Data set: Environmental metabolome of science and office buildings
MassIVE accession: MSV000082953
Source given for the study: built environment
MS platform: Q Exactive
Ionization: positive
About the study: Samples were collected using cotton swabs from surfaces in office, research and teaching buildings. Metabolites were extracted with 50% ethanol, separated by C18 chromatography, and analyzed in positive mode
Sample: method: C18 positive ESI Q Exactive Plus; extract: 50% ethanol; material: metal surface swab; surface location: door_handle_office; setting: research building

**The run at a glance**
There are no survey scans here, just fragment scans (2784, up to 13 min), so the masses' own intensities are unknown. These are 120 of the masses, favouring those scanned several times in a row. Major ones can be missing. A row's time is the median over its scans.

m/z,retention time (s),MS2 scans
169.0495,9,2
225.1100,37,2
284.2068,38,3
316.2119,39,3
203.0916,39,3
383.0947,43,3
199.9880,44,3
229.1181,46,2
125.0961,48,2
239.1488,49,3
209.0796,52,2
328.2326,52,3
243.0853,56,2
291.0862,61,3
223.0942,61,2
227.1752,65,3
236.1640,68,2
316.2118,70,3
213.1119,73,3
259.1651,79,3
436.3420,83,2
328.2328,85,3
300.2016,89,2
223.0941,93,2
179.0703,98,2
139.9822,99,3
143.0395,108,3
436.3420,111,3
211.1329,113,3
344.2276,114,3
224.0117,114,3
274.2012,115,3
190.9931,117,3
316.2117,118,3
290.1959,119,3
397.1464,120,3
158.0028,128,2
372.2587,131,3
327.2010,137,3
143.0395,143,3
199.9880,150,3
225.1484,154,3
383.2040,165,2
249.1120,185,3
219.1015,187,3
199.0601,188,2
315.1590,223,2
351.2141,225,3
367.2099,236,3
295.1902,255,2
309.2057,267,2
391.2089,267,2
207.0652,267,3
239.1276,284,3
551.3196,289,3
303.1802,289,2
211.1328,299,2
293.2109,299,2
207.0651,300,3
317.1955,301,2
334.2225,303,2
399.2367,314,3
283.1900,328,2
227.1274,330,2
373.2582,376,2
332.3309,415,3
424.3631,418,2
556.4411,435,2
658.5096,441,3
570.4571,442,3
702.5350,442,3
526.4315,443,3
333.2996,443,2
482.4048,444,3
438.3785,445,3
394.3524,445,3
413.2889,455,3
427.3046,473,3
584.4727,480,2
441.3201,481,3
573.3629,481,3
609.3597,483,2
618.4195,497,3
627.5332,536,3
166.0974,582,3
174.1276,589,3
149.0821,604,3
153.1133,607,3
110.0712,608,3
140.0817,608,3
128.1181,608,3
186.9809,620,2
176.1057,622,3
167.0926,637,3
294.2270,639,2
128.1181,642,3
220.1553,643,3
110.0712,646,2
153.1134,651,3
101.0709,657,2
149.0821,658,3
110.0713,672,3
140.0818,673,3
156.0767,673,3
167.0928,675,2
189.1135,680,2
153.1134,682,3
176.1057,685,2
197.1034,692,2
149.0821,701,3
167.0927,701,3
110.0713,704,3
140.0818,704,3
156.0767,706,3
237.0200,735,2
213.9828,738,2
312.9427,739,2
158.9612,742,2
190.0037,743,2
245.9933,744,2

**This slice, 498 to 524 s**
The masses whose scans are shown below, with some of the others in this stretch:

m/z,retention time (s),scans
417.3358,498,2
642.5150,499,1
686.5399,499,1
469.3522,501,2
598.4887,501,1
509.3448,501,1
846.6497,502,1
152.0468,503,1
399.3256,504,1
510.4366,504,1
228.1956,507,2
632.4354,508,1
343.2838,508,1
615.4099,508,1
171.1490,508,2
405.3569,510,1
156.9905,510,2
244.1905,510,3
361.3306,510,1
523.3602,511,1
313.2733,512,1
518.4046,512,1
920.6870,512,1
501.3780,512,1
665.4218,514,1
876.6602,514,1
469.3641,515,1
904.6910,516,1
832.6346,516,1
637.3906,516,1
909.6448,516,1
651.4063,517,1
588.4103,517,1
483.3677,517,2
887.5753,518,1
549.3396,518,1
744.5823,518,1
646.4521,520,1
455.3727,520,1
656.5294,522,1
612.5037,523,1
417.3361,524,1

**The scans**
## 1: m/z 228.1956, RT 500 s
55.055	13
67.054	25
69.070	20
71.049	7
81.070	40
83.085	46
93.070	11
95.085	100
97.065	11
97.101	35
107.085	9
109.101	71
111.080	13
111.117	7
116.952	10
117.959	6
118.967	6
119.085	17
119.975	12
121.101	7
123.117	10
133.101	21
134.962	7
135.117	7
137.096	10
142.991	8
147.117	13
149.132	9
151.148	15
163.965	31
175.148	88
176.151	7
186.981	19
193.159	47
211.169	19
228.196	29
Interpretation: Ion formula C13H26NO2+; adduct and structure open. Confidence 1.00.
Peaks: 55.055 C4H7+; 67.054 C5H7+; 69.070 C5H9+; 71.049 C4H7O+; 81.070 C6H9+; 83.085 C6H11+; 93.070 C7H9+; 95.085 C7H11+; 97.065 C6H9O+; 97.101 C7H13+; 107.085 C8H11+; 109.101 C8H13+; 111.080 C7H11O+; 111.117 C8H15+; 119.085 C9H11+; 121.101 C9H13+; 123.117 C9H15+; 133.101 C10H13+; 135.117 C10H15+; 147.117 C11H15+; 149.132 C11H17+; 151.148 C11H19+; 175.148 C13H19+; 193.159 C13H21O+; 211.169 C13H23O2+; 228.196 precursor

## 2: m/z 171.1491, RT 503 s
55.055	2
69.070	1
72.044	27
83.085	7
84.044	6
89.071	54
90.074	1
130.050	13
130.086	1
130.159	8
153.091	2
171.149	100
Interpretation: C9H19N2O+; most likely C9H18N2O as [M+H]+. No structure assigned. Confidence 0.92.
Candidates for C9H18N2O [M+H]+, with the chance of each: 3-Cyclohexyl-1,1-dimethylurea, CN(C)C(=O)NC1CCCCC1 0.14; other 0.86
Peaks: 72.044 C3H6NO+; 83.085 C6H11+; 84.044 C4H6NO+; 89.071 C3H9N2O+; 171.149 precursor

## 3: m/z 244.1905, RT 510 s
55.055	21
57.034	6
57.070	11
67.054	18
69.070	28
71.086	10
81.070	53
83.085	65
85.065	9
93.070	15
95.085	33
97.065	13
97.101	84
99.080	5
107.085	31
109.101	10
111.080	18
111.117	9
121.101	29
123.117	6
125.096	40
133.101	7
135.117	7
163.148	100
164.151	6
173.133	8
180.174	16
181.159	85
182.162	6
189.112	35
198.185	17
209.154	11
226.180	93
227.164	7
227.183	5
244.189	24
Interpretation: Ion formula C13H26NO3+; adduct and structure open. Confidence 1.00.
Peaks: 55.055 C4H7+; 57.034 C3H5O+; 57.070 C4H9+; 67.054 C5H7+; 69.070 C5H9+; 71.086 C5H11+; 81.070 C6H9+; 83.085 C6H11+; 85.065 C5H9O+; 93.070 C7H9+; 95.085 C7H11+; 97.065 C6H9O+; 97.101 C7H13+; 99.080 C6H11O+; 107.085 C8H11+; 109.101 C8H13+; 111.080 C7H11O+; 111.117 C8H15+; 121.101 C9H13+; 123.117 C9H15+; 125.096 C8H13O+; 133.101 C10H13+; 135.117 C10H15+; 163.148 C12H19+; 173.133 C13H17+; 180.174 C12H22N+; 181.159 C12H21O+; 198.185 C12H24NO+; 209.154 C13H21O2+; 226.180 C13H24NO2+; 227.164 C13H23O3+; 244.189 precursor

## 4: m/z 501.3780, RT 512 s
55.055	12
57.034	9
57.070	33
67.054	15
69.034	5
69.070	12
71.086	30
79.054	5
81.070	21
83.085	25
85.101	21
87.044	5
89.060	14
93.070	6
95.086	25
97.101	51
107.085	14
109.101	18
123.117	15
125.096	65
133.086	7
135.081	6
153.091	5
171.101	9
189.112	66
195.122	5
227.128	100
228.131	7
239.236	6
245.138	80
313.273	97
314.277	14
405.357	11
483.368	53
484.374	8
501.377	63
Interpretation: Ion formula probably C28H53O7+.
Peaks: 55.055 C4H7+; 57.034 C3H5O+; 57.070 C4H9+; 67.054 C5H7+; 69.034 C4H5O+; 69.070 C5H9+; 71.086 C5H11+; 79.054 C6H7+; 81.070 C6H9+; 83.085 C6H11+; 85.101 C6H13+; 87.044 C4H7O2+; 93.070 C7H9+; 95.086 C7H11+; 97.101 C7H13+; 107.085 C8H11+; 109.101 C8H13+; 123.117 C9H15+; 125.096 C8H13O+; 135.081 C9H11O+; 153.091 C9H13O2+; 171.101 C9H15O3+; 189.112 C9H17O4+; 195.122 C8H19O5+; 227.128 C12H19O4+; 239.236 C16H31O+; 245.138 C12H21O5+; 313.273 C19H37O3+; 405.357 C23H49O5+; 483.368 C28H51O6+; 501.377 precursor

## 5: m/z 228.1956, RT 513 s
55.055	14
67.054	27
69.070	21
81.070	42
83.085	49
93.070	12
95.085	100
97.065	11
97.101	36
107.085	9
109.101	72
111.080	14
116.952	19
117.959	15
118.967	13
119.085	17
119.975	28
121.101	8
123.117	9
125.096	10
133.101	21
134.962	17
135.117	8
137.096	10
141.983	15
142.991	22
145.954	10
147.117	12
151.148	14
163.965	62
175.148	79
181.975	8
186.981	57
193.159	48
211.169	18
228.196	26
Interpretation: Ion formula C13H26NO2+; adduct and structure open. Confidence 0.99.
Peaks: 55.055 C4H7+; 67.054 C5H7+; 69.070 C5H9+; 81.070 C6H9+; 83.085 C6H11+; 93.070 C7H9+; 95.085 C7H11+; 97.065 C6H9O+; 97.101 C7H13+; 107.085 C8H11+; 109.101 C8H13+; 111.080 C7H11O+; 119.085 C9H11+; 121.101 C9H13+; 123.117 C9H15+; 125.096 C8H13O+; 133.101 C10H13+; 135.117 C10H15+; 147.117 C11H15+; 151.148 C11H19+; 175.148 C13H19+; 193.159 C13H21O+; 211.169 C13H23O2+; 228.196 precursor

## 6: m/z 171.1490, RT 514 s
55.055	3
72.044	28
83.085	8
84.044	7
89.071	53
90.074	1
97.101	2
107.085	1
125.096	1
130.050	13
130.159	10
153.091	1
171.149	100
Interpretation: C9H19N2O+; most likely C9H18N2O as [M+H]+. No structure assigned. Confidence 0.92.
Candidates for C9H18N2O [M+H]+, with the chance of each: 3-Cyclohexyl-1,1-dimethylurea, CN(C)C(=O)NC1CCCCC1 0.14; other 0.86
Peaks: 55.055 C4H7+; 72.044 C3H6NO+; 83.085 C6H11+; 84.044 C4H6NO+; 89.071 C3H9N2O+; 171.149 precursor

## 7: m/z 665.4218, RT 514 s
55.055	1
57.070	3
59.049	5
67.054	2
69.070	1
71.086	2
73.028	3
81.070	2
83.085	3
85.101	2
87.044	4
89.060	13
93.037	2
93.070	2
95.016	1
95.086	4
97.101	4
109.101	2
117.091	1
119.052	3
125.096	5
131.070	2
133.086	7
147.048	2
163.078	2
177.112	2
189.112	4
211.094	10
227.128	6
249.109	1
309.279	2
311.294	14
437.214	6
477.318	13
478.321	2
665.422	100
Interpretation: Ion formula probably C35H62NaO10+.
Peaks: 55.055 C4H7+; 57.070 C4H9+; 59.049 C3H7O+; 67.054 C5H7+; 69.070 C5H9+; 71.086 C5H11+; 73.028 C3H5O2+; 81.070 C6H9+; 83.085 C6H11+; 85.101 C6H13+; 87.044 C4H7O2+; 93.070 C7H9+; 95.086 C7H11+; 97.101 C7H13+; 109.101 C8H13+; 117.091 C6H13O2+; 125.096 C8H13O+; 131.070 C6H11O3+; 189.112 C9H17O4+; 211.094 C9H16NaO4+; 227.128 C12H19O4+; 249.109 C12H18NaO4+; 309.279 C20H37O2+; 311.294 C20H39O2+; 437.214 C21H34NaO8+; 477.318 C26H46NaO6+; 665.422 precursor

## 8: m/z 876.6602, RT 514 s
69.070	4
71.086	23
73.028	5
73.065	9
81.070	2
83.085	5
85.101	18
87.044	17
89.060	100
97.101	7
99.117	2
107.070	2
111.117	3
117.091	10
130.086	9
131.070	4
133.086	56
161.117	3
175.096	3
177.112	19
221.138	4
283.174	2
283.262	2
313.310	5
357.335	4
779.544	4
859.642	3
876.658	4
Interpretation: [M+NH4]+ of C44H90O15; a weak lead is CCCCCCCCCCCCCCCCOCCOCCOCCOCCOCCOCCOCCOCCOCCOCCOCCOCCOCCOCCO or something close to it. Confidence 0.52.
Candidates for C44H90O15 [M+NH4]+, with the chance of each: CCCCCCCCCCCCCCCCOCCOCCOCCOCCOCCOCCOCCOCCOCCOCCOCCOCCOCCOCCO 0.43; other 0.57
Peaks: 71.086 C5H11+; 73.028 C3H5O2+; 73.065 C4H9O+; 83.085 C6H11+; 85.101 C6H13+; 87.044 C4H7O2+; 89.060 C4H9O2+; 97.101 C7H13+; 117.091 C6H13O2+; 131.070 C6H11O3+; 133.086 C6H13O3+; 177.112 C8H17O4+; 313.310 C20H41O2+; 357.335 C22H45O3+; 876.658 precursor

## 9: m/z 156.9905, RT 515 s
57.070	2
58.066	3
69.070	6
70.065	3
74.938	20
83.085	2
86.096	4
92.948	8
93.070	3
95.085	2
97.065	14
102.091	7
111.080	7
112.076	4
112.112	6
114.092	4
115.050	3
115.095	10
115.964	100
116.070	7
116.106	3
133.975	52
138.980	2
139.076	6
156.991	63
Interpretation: Reads as inorganic or metal-containing ion. Confidence 0.80.

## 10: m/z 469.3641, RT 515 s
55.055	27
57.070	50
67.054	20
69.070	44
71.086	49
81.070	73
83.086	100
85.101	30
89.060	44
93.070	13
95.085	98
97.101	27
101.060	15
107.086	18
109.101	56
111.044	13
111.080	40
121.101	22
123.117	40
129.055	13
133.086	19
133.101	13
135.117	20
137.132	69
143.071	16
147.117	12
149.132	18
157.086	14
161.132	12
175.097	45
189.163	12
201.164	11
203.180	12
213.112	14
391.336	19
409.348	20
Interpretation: Fragments with one fitting formula: 161.132 C12H17+, 157.086 C8H13O3+, 149.132 C11H17+, 147.117 C11H15+, 143.071 C7H11O3+, 137.132 C10H17+, 135.117 C10H15+, 133.101 C10H13+, 133.086 C6H13O3+, 129.055 C6H9O3+, 123.117 C9H15+, 121.101 C9H13+, 111.080 C7H11O+, 111.044 C6H7O2+, 109.101 C8H13+, 107.086 C8H11+, 101.060 C5H9O2+, 97.101 C7H13+, 95.085 C7H11+, 93.070 C7H9+, 89.060 C4H9O2+, 85.101 C6H13+, 83.086 C6H11+, 81.070 C6H9+, 71.086 C5H11+, 69.070 C5H9+, 67.054 C5H7+, 57.070 C4H9+, 55.055 C4H7+.

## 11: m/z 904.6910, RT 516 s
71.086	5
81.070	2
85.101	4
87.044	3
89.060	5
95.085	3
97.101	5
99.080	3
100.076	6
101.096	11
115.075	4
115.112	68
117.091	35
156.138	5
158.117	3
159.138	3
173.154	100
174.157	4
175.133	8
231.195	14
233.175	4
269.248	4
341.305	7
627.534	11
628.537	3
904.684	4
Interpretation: Ion formula probably C46H98NO15+. Confidence 0.66.
Candidates for C46H94O15 [M+NH4]+, with the chance of each: CCCCOCC(C)OCC(C)OCC(C)OCC(C)OCC(C)OCC(C)OCC(C)OCC(C)OCC(C)OCC(C)OCC(C)OCC(C)OCC(C)OCC(C)O 0.43; CCCCOC(C)COC(C)COC(C)COC(C)COC(C)COC(C)COC(C)COC(C)COC(C)COC(C)COC(C)COC(C)COC(C)COC(C)CO 0.09; other 0.48
Peaks: 71.086 C5H11+; 89.060 C4H9O2+; 97.101 C7H13+; 101.096 C6H13O+; 115.075 C6H11O2+; 115.112 C7H15O+; 117.091 C6H13O2+; 156.138 C9H18NO+; 173.154 C10H21O2+; 175.133 C9H19O3+; 231.195 C13H27O3+; 269.248 C17H33O2+; 341.305 C21H41O3+; 904.684 precursor

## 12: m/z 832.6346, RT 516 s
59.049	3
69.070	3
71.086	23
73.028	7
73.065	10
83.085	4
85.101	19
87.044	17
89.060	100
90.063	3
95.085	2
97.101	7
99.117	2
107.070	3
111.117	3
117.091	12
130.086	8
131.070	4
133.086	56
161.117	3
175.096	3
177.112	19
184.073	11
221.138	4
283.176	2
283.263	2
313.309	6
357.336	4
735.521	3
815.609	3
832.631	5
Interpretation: [M+NH4]+ of C42H86O14; a weak lead is CCCCCCCCCCCCCCCCOCCOCCOCCOCCOCCOCCOCCOCCOCCOCCOCCOCCOCCO or something close to it. Confidence 0.55. Likely class: Organooxygen compounds.
Peaks: 71.086 C5H11+; 73.028 C3H5O2+; 73.065 C4H9O+; 83.085 C6H11+; 85.101 C6H13+; 87.044 C4H7O2+; 89.060 C4H9O2+; 97.101 C7H13+; 117.091 C6H13O2+; 131.070 C6H11O3+; 133.086 C6H13O3+; 177.112 C8H17O4+; 221.138 C10H21O5+; 313.309 C20H41O2+; 832.631 precursor

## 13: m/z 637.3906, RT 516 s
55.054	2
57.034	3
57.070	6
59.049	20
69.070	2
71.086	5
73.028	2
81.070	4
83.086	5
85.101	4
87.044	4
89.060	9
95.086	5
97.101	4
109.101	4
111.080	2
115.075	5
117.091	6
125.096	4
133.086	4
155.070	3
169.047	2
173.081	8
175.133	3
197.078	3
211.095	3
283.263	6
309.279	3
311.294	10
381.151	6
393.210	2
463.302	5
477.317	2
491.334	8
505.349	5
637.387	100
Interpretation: Tentative formulas, best first: C30H57N2O12+, score 0.39. Losses from the precursor: C5H8O4 to 505.349, C6H10O4 to 491.334. Fragments with one fitting formula: 173.081 C8H13O4+, 155.070 C8H11O3+, 133.086 C6H13O3+, 125.096 C8H13O+, 117.091 C6H13O2+, 115.075 C6H11O2+, 109.101 C8H13+, 97.101 C7H13+, 95.086 C7H11+, 89.060 C4H9O2+, 87.044 C4H7O2+, 85.101 C6H13+, 83.086 C6H11+, 81.070 C6H9+, 73.028 C3H5O2+, 71.086 C5H11+, 69.070 C5H9+, 59.049 C3H7O+, 57.070 C4H9+, 57.034 C3H5O+, 55.054 C4H7+.

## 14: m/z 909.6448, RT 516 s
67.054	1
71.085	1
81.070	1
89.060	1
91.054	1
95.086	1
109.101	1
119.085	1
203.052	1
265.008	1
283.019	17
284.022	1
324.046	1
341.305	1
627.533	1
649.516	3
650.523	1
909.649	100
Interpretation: Ion formula probably C46H94NaO15+. This ion alone may not settle the call.

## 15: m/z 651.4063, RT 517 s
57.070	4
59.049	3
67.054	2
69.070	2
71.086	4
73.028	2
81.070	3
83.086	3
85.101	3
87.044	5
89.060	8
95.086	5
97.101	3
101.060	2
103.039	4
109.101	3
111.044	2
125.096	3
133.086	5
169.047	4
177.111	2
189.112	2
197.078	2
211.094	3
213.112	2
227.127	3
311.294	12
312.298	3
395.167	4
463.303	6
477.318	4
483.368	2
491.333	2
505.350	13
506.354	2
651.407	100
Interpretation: Ion formula probably C34H60NaO10+.
Peaks: 57.070 C4H9+; 59.049 C3H7O+; 67.054 C5H7+; 69.070 C5H9+; 71.086 C5H11+; 73.028 C3H5O2+; 81.070 C6H9+; 83.086 C6H11+; 85.101 C6H13+; 87.044 C4H7O2+; 95.086 C7H11+; 97.101 C7H13+; 101.060 C5H9O2+; 103.039 C4H7O3+; 109.101 C8H13+; 111.044 C6H7O2+; 125.096 C8H13O+; 169.047 C6H10NaO4+; 189.112 C9H17O4+; 197.078 C8H14NaO4+; 211.094 C9H16NaO4+; 213.112 C11H17O4+; 227.127 C12H19O4+; 311.294 C20H39O2+; 395.167 C18H28NaO8+; 463.303 C25H44NaO6+; 477.318 C26H46NaO6+; 483.368 C28H51O6+; 491.333 C27H48NaO6+; 505.350 C28H50NaO6+; 651.407 precursor

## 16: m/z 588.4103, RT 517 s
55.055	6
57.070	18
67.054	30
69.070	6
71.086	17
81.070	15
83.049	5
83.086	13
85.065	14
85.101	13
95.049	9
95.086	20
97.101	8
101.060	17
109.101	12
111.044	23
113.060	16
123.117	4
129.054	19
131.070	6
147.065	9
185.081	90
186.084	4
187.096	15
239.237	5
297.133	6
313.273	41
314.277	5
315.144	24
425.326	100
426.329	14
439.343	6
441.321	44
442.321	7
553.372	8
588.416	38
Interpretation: Ion formula probably C31H58NO9+.
Peaks: 55.055 C4H7+; 57.070 C4H9+; 67.054 C5H7+; 69.070 C5H9+; 71.086 C5H11+; 81.070 C6H9+; 83.049 C5H7O+; 83.086 C6H11+; 85.065 C5H9O+; 85.101 C6H13+; 95.049 C6H7O+; 95.086 C7H11+; 97.101 C7H13+; 101.060 C5H9O2+; 109.101 C8H13+; 111.044 C6H7O2+; 113.060 C6H9O2+; 123.117 C9H15+; 129.054 C6H9O3+; 131.070 C6H11O3+; 147.065 C6H11O4+; 185.081 C9H13O4+; 187.096 C9H15O4+; 239.237 C16H31O+; 297.133 C15H21O6+; 313.273 C19H37O3+; 315.144 C15H23O7+; 425.326 C25H45O5+; 439.343 C26H47O5+; 441.321 C25H45O6+; 553.372 C31H53O8+; 588.416 precursor

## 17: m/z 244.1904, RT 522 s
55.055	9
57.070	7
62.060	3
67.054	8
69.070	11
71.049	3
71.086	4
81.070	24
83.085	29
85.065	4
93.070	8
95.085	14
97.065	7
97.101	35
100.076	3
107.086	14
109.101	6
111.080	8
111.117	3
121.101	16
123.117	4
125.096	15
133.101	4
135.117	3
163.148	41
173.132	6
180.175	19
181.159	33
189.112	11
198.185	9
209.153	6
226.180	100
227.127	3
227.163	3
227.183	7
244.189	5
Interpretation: C13H26NO3+; most likely C13H25NO3 as [M+H]+. No structure assigned. Confidence 0.83. Likely class: Fatty Acyls.
Candidates for C13H25NO3 [M+H]+, with the chance of each: 13-amino-13-oxotridecanoic acid, NC(=O)CCCCCCCCCCCC(=O)O (in silico) 0.14; other 0.86
Peaks: 55.055 C4H7+; 57.070 C4H9+; 67.054 C5H7+; 69.070 C5H9+; 71.086 C5H11+; 81.070 C6H9+; 83.085 C6H11+; 85.065 C5H9O+; 93.070 C7H9+; 95.085 C7H11+; 97.065 C6H9O+; 97.101 C7H13+; 107.086 C8H11+; 109.101 C8H13+; 111.080 C7H11O+; 121.101 C9H13+; 123.117 C9H15+; 125.096 C8H13O+; 163.148 C12H19+; 173.132 C13H17+; 180.175 C12H22N+; 181.159 C12H21O+; 198.185 C12H24NO+; 209.153 C13H21O2+; 226.180 C13H24NO2+; 244.189 precursor

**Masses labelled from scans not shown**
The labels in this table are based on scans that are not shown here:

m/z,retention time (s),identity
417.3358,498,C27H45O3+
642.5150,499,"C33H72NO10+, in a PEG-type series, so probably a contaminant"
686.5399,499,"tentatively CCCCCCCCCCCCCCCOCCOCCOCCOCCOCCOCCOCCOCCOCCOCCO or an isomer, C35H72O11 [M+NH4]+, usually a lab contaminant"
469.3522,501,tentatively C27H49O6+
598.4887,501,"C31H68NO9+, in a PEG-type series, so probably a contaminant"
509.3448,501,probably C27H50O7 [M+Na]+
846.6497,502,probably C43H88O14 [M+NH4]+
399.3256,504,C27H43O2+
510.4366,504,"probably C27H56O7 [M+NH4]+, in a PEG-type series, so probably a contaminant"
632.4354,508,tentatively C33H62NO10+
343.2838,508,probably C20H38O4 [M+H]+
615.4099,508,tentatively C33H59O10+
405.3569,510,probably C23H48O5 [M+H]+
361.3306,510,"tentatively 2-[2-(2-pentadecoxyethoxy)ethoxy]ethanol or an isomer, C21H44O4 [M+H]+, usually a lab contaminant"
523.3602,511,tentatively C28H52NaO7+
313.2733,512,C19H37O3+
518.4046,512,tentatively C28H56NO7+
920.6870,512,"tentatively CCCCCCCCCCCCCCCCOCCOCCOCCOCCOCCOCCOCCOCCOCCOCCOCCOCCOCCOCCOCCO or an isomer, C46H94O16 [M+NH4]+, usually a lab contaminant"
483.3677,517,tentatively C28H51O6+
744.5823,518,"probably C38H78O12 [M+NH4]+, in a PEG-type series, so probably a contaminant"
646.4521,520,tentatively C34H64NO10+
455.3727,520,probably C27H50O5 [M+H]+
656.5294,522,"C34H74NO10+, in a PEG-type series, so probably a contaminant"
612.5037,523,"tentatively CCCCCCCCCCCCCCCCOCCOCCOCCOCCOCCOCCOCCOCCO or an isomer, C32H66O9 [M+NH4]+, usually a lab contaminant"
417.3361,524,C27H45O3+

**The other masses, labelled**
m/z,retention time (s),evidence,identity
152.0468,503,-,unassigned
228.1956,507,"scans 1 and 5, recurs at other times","C13H26NO2+ (perhaps background, or a peak's tail)"
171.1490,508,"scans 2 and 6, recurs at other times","probably C9H18N2O [M+H]+ (perhaps background, or a peak's tail)"
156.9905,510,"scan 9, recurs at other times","probably an inorganic or metal-containing ion (perhaps background, or a peak's tail)"
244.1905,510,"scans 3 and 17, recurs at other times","probably C13H25NO3 [M+H]+ (perhaps background, or a peak's tail)"
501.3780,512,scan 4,tentatively C28H53O7+
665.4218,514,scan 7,tentatively C35H62NaO10+
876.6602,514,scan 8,"tentatively CCCCCCCCCCCCCCCCOCCOCCOCCOCCOCCOCCOCCOCCOCCOCCOCCOCCOCCOCCO or an isomer, C44H90O15 [M+NH4]+, usually a lab contaminant"
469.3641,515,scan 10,unassigned
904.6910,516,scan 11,tentatively C46H98NO15+
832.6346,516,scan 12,"tentatively CCCCCCCCCCCCCCCCOCCOCCOCCOCCOCCOCCOCCOCCOCCOCCOCCOCCOCCO or an isomer, C42H86O14 [M+NH4]+, usually a lab contaminant"
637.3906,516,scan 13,unassigned
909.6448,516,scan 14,tentatively C46H94NaO15+
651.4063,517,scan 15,tentatively C34H60NaO10+
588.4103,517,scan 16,tentatively C31H58NO9+
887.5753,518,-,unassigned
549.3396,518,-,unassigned